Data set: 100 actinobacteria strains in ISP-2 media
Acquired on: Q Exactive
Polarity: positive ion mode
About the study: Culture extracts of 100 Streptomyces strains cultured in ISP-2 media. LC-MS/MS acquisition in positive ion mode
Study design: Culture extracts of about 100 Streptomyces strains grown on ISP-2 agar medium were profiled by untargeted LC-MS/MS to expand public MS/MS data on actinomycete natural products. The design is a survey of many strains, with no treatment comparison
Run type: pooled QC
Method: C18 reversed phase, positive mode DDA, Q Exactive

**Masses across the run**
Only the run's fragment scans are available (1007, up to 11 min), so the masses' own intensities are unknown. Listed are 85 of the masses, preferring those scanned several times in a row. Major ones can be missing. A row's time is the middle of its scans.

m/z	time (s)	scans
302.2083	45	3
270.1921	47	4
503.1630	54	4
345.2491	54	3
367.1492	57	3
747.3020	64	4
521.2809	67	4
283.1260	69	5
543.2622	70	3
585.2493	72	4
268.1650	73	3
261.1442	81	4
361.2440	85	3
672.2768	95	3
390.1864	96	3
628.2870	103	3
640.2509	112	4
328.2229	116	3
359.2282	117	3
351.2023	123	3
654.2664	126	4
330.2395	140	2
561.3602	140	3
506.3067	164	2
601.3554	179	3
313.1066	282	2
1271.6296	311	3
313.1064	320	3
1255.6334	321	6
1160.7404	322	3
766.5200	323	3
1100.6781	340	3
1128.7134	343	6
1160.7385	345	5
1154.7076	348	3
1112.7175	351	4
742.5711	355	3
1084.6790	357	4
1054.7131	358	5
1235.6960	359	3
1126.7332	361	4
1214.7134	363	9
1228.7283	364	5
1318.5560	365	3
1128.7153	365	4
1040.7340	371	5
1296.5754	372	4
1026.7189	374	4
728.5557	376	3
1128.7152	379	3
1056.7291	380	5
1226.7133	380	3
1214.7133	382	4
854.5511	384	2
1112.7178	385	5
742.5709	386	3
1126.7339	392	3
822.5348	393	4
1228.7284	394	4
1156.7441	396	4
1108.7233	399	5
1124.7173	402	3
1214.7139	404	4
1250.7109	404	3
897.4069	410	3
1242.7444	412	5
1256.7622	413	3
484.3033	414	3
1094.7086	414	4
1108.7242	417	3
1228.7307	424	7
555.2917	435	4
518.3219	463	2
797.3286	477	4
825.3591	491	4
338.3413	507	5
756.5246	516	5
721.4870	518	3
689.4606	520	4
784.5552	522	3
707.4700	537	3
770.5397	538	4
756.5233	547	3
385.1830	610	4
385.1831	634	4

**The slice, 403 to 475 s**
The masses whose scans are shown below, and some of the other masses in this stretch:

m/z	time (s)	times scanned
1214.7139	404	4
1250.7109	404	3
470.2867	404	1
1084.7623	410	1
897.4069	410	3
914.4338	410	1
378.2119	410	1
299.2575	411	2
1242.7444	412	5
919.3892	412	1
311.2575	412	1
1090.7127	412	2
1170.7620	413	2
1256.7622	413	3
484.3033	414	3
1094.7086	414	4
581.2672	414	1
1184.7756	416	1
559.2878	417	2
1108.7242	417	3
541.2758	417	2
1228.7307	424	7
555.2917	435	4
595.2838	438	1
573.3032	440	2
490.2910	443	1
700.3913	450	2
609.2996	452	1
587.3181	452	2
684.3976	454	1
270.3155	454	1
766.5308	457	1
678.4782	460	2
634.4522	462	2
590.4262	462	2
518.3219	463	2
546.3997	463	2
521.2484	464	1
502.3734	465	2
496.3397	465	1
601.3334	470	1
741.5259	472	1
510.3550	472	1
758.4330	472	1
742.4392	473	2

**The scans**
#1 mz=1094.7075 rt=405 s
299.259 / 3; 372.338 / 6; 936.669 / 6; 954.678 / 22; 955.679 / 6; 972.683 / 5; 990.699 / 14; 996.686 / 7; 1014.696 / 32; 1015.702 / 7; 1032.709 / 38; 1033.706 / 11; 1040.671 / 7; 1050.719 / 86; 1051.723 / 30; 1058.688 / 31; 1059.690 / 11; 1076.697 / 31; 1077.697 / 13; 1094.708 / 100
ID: Likely formula C58H99N3O16 ([M+H]+, ion C58H100N3O16+). Confidence 0.93.
Fragment ions:
- 299.259: C18H35O3+
- 372.338: C24H42N3+
- 954.678: C55H92N3O10+
- 990.699: C55H96N3O12+
- 996.686: C57H94N3O11+
- 1014.696: C57H96N3O12+ loss of CH4O4
- 1032.709: C57H98N3O13+ loss of CH2O3
- 1050.719: C57H100N3O14+ loss of CO2
- 1058.688: C58H96N3O14+ loss of 2 H2O
- 1076.697: C58H98N3O15+ loss of H2O
- 1094.708: C58H100N3O16+ (precursor)

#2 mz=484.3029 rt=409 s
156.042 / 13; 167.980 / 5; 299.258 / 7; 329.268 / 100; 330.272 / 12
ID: Likely formula C22H46NO8P ([M+H]+, ion C22H47NO8P+). Confidence 0.77. Class: Glycerophospholipids.
Fragment ions:
- 156.042: C3H11NO4P+
- 299.258: C18H35O3+
- 329.268: C19H37O4+

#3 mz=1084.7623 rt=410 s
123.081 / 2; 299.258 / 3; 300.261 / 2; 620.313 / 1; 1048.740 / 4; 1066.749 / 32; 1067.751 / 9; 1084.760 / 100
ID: Precursor loses H2O to 1066.749, 2 H2O to 1048.740. Small ions: 123.081 C8H11O+.

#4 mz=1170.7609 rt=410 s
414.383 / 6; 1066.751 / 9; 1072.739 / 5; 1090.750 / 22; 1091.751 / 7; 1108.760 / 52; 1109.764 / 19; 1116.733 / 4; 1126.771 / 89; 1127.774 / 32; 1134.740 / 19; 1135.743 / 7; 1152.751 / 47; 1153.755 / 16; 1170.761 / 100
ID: Precursor loses H2O to 1152.751, 2 H2O to 1134.740, CO2 to 1126.771.

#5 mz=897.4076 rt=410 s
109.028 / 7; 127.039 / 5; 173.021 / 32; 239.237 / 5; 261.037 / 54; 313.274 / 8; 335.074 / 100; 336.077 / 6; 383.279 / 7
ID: Tentative composition C37H70O22P+. Confidence 0.61.
Chance of each structure for C37H69O22P [M+H]+:
- LPIM2(16:0/0:0), CCCCCCCCCCCCCCCC(=O)OCC(O)COP(=O)(O)OC1C(OC2OC(CO)C(O)C(O)C2O)C(O)C(O)C(O)C1OC1OC(CO)C(O)C(O)C1O 0.37
- none of these 0.63
Fragment ions:
- 109.028: C6H5O2+
- 127.039: C6H7O3+
- 173.021: C3H10O6P+
- 239.237: C16H31O+
- 261.037: C6H14O9P+
- 313.274: C19H37O3+
- 335.074: C9H20O11P+
- 383.279: C22H39O5+

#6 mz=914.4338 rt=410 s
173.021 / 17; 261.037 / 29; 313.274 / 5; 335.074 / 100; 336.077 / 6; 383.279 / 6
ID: Tentative composition C37H73NO22P+. Confidence 0.58.
Chance of each structure for C37H69O22P [M+NH4]+:
- LPIM2(16:0/0:0), CCCCCCCCCCCCCCCC(=O)OCC(O)COP(=O)(O)OC1C(OC2OC(CO)C(O)C(O)C2O)C(O)C(O)C(O)C1OC1OC(CO)C(O)C(O)C1O 0.19
- none of these 0.81
Fragment ions:
- 173.021: C3H10O6P+
- 261.037: C6H14O9P+
- 313.274: C19H37O3+
- 335.074: C9H20O11P+
- 383.279: C22H39O5+

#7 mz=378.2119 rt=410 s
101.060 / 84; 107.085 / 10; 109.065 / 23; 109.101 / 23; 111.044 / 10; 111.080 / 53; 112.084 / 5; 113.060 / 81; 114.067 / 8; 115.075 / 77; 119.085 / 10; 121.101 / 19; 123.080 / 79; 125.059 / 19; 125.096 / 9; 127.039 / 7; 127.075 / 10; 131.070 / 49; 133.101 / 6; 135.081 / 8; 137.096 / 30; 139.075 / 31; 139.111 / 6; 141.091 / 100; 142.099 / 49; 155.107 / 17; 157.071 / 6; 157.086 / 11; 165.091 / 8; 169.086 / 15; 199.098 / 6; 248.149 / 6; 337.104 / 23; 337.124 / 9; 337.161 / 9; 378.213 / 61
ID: Tentative composition C17H32NO8+. Confidence 0.58.
Fragment ions:
- 101.060: C5H9O2+
- 107.085: C8H11+
- 109.065: C7H9O+
- 109.101: C8H13+
- 111.044: C6H7O2+
- 111.080: C7H11O+
- 113.060: C6H9O2+
- 115.075: C6H11O2+
- 119.085: C9H11+
- 121.101: C9H13+
- 123.080: C8H11O+
- 125.059: C7H9O2+
- 125.096: C8H13O+
- 127.039: C6H7O3+
- 127.075: C7H11O2+
- 131.070: C6H11O3+
- 133.101: C10H13+
- 135.081: C9H11O+
- 137.096: C9H13O+
- 139.075: C8H11O2+
- 139.111: C9H15O+
- 141.091: C8H13O2+
- 155.107: C9H15O2+
- 157.086: C8H13O3+
- 165.091: C10H13O2+
- 169.086: C9H13O3+
- 248.149: C11H22NO5+
- 378.213: C17H32NO8+ (precursor)

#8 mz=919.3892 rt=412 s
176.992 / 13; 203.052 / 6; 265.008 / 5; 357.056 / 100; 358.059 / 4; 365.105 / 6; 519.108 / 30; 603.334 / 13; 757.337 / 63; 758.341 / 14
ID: Tentative composition C37H69NaO22P+. Confidence 0.69. Class: Glycerophospholipids.
Chance of each structure for C37H69O22P [M+Na]+:
- LPIM2(16:0/0:0), CCCCCCCCCCCCCCCC(=O)OCC(O)COP(=O)(O)OC1C(OC2OC(CO)C(O)C(O)C2O)C(O)C(O)C(O)C1OC1OC(CO)C(O)C(O)C1O 0.25
- none of these 0.75
Fragment ions:
- 176.992: C3H7NaO5P+
- 203.052: C6H12NaO6+
- 265.008: C6H11NaO8P+
- 519.108: C15H29NaO16P+
- 757.337: C31H59NaO17P+

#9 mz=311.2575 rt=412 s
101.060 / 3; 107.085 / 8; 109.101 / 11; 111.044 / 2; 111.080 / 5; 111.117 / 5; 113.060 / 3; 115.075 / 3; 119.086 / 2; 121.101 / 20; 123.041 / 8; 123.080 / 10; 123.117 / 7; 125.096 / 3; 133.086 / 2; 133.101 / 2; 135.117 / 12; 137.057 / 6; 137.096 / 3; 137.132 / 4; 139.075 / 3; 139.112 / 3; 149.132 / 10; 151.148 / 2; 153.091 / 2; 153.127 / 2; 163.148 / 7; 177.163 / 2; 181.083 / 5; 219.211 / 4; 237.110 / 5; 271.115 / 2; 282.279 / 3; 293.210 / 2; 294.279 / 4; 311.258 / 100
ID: Tentatively the lipid MG 16:1 (C19H36O4, [M+H-H2O]+). Confidence 0.55.
Fragment ions:
- 101.060: C5H9O2+
- 107.085: C8H11+
- 109.101: C8H13+
- 111.044: C6H7O2+
- 111.080: C7H11O+
- 111.117: C8H15+
- 113.060: C6H9O2+
- 115.075: C6H11O2+
- 119.086: C9H11+
- 121.101: C9H13+
- 123.080: C8H11O+
- 123.117: C9H15+
- 125.096: C8H13O+
- 133.101: C10H13+
- 135.117: C10H15+
- 137.096: C9H13O+
- 137.132: C10H17+
- 139.075: C8H11O2+
- 139.112: C9H15O+
- 149.132: C11H17+
- 151.148: C11H19+
- 153.091: C9H13O2+
- 153.127: C10H17O+
- 163.148: C12H19+
- 177.163: C13H21+
- 219.211: C16H27+ loss of C3H8O3
- 311.258: C19H35O3+ (precursor)

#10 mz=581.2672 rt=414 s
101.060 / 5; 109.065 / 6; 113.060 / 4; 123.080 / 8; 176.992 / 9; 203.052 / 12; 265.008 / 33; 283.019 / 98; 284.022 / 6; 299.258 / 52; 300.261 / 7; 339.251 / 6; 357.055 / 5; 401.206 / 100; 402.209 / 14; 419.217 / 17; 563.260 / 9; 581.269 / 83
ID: Likely the lipid LPI 15:0 (C24H47O12P, [M+Na]+). Confidence 0.74.
Fragment ions:
- 101.060: C5H9O2+
- 109.065: C7H9O+
- 113.060: C6H9O2+
- 123.080: C8H11O+
- 176.992: C3H7NaO5P+
- 203.052: C6H12NaO6+
- 265.008: C6H11NaO8P+
- 283.019: C6H13NaO9P+
- 299.258: C18H35O3+
- 339.251: C18H36NaO4+
- 357.055: C9H19NaO11P+
- 401.206: C18H35NaO6P+
- 419.217: C18H37NaO7P+
- 563.260: C24H45NaO11P+ loss of H2O
- 581.269: C24H47NaO12P+ (precursor)

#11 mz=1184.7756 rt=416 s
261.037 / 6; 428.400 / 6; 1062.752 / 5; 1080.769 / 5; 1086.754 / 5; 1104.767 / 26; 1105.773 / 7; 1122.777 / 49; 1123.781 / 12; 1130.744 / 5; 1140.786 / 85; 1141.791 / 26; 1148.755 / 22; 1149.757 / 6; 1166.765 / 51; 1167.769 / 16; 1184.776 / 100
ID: Precursor loses H2O to 1166.765, 2 H2O to 1148.755, CO2 to 1140.786.

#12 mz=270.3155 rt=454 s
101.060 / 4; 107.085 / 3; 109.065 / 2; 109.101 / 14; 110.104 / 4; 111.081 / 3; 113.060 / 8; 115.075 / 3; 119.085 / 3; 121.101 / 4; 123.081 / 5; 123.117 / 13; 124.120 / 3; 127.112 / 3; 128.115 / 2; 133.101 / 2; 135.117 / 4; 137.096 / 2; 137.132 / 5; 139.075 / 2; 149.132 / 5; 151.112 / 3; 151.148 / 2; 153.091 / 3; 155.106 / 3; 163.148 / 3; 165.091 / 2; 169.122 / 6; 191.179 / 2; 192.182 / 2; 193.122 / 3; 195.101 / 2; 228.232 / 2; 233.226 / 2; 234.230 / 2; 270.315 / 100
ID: Tentative composition C18H40N+.

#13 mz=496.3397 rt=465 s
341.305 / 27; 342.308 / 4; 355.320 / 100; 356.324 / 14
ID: [M+H]+ of LPE 19:0, C24H50NO7P (rule-based lipid annotation).
Fragment ions:
- 341.305: C21H41O3+
- 355.320: C22H43O3+

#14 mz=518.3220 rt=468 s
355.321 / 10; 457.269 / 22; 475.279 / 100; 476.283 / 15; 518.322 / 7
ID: Elutes with scan 13, and together they fit one molecule, C24H50NO7P, as [M+H]+ there and [M+Na]+ here. Tentatively the lipid LPE 19:0 (C24H50NO7P, [M+Na]+). Confidence 0.65.
Fragment ions:
- 355.321: C22H43O3+
- 457.269: C22H43NaO6P+ loss of C2H7NO
- 475.279: C22H45NaO7P+ loss of C2H5N
- 518.322: C24H50NNaO7P+ (precursor)

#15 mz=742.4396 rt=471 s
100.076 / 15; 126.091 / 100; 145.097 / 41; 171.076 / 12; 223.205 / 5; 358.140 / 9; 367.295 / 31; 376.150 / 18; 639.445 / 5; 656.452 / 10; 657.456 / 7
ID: Likely formula C39H59N5O9 ([M+H]+, ion C39H60N5O9+). Confidence 0.80. Class: Carboxylic acids and derivatives.
Chance of each structure for C39H59N5O9 [M+H]+:
- CCCCCCCCCCCC(OC(=O)C(CCCCN(O)C(C)=O)NC(=O)c1coc(-c2ccccc2)n1)C(C)C(=O)NC1CCCCN(O)C1=O (in silico) 0.16
- Nocardimicin C, CCCCCCCCCCCC(OC(=O)C(CCCCN(O)C(C)=O)NC(=O)c1coc(-c2ccccc2O)n1)C(C)C(=O)NC1CCCCNC1=O 0.06
- none of these 0.78
Fragment ions:
- 100.076: C5H10NO+
- 126.091: C7H12NO+
- 145.097: C6H13N2O2+
- 171.076: C7H11N2O3+
- 223.205: C15H27O+
- 358.140: C18H20N3O5+
- 367.295: C21H39N2O3+
- 376.150: C18H22N3O6+
- 639.445: C37H59N4O5+
- 656.452: C37H60N4O6+•

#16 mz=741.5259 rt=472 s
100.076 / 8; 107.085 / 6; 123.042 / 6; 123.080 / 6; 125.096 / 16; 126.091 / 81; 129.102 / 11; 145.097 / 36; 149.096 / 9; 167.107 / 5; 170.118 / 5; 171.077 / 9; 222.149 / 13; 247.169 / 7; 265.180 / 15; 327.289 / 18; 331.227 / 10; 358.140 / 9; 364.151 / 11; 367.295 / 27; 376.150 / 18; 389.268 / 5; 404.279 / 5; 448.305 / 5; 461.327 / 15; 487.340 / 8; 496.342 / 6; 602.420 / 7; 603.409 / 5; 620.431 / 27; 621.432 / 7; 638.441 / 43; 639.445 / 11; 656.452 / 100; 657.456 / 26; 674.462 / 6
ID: Likely formula C40H69NO10 ([M+NH4]+, ion C40H73N2O10+). Confidence 0.97.
Chance of each structure for C40H69NO10 [M+NH4]+:
- COC1CC(CC2CCC(C)C(C(C)C(N)=O)O2)OC2(OC(C)(C3CCC(C)(C4OC(C5OC(O)(CO)C(C)CC5C)CC4C)O3)CC2C)C1C (in silico) 0.13
- COC1CC(CC(O)CCC(C)C=C(C)C(N)=O)OC2(OC(C)(C3CCC(C)(C4OC(C5OC(O)(CO)C(C)CC5C)CC4C)O3)CC2C)C1C (in silico) 0.03
- none of these 0.84
Fragment ions:
- 100.076: C5H10NO+
- 107.085: C8H11+
- 123.080: C8H11O+
- 125.096: C8H13O+
- 126.091: C7H12NO+
- 129.102: C6H13N2O+
- 145.097: C6H13N2O2+
- 149.096: C10H13O+
- 167.107: C10H15O2+
- 170.118: C9H16NO2+
- 171.077: C7H11N2O3+
- 222.149: C13H20NO2+
- 247.169: C16H23O2+
- 265.180: C16H25O3+
- 327.289: C20H39O3+
- 331.227: C21H31O3+
- 364.151: C19H24O7+•
- 367.295: C21H39N2O3+
- 376.150: C20H24O7+•
- 389.268: C24H37O4+
- 404.279: C24H38NO4+
- 448.305: C26H42NO5+
- 461.327: C28H45O5+
- 603.409: C32H59O10+
- 638.441: C39H60NO6+
- 656.452: C39H62NO7+
- 674.462: C39H64NO8+

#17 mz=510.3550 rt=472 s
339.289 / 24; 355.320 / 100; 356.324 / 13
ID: Composition C25H53NO7P+; not identified further. Confidence 0.91. Class: Glycerophospholipids.
Fragment ions:
- 339.289: C21H39O3+
- 355.320: C22H43O3+

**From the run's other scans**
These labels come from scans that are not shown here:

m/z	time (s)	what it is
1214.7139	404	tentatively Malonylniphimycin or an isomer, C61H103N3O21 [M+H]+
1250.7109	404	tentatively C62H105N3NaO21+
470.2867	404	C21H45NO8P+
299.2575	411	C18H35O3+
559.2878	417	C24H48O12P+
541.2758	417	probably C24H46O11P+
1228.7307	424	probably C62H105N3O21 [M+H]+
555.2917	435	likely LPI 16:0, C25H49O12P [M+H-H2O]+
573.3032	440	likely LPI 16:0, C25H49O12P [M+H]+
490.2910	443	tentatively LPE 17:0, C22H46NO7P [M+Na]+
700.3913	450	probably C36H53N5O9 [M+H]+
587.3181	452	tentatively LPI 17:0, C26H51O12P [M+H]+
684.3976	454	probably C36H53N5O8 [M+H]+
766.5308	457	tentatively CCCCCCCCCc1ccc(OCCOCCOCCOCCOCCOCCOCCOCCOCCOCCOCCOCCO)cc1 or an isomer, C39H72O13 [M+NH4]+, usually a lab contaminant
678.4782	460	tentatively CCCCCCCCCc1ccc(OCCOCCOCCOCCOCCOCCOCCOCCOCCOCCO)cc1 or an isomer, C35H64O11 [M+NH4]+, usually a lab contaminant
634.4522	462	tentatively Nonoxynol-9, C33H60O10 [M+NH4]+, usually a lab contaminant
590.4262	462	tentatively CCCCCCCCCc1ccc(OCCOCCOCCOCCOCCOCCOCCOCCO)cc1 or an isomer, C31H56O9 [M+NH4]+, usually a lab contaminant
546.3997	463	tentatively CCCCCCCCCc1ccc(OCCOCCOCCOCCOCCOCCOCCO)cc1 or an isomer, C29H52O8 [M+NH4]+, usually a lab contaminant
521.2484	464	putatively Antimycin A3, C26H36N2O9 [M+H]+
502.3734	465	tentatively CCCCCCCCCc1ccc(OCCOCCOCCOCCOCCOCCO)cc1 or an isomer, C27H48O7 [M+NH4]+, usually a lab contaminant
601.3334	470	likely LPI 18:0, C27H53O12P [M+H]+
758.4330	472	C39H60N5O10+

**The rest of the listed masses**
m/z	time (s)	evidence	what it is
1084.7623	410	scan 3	unlabelled
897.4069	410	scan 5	tentatively C37H70O22P+
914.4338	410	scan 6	tentatively C37H73NO22P+
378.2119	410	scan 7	tentatively C17H32NO8+
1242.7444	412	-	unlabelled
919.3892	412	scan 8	tentatively C37H69NaO22P+
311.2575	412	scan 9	tentatively MG 16:1, C19H36O4 [M+H-H2O]+
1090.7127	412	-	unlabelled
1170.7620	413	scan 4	unlabelled
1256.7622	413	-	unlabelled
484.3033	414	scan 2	probably C22H46NO8P [M+H]+
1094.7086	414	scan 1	probably C58H99N3O16 [M+H]+
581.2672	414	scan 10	likely LPI 15:0, C24H47O12P [M+Na]+
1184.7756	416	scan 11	unlabelled
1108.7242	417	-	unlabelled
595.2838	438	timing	probably [M+Na]+ of the molecule that gives 573.3032 (likely LPI 16:0)
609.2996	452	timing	probably [M+Na]+ of the molecule that gives 587.3181 (tentatively LPI 17:0)
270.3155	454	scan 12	tentatively C18H40N+
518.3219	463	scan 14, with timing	probably [M+Na]+ of the molecule that gives 496.3397 (LPE 19:0)
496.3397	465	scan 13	LPE 19:0, C24H50NO7P [M+H]+
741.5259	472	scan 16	probably C40H69NO10 [M+NH4]+
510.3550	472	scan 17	C25H53NO7P+
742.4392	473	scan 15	probably C39H59N5O9 [M+H]+

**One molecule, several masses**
- At 440 s, 2 masses probably come from one molecule, likely LPI 16:0 (C25H49O12P): 573.3032 [M+H]+ and 595.2838 [M+Na]+.
- At 452 s, 2 masses probably come from one molecule, tentatively LPI 17:0 (C26H51O12P): 587.3181 [M+H]+ and 609.2996 [M+Na]+.
- At 465 s, 2 masses probably come from one molecule, LPE 19:0 (C24H50NO7P): 496.3397 [M+H]+ and 518.3219 [M+Na]+.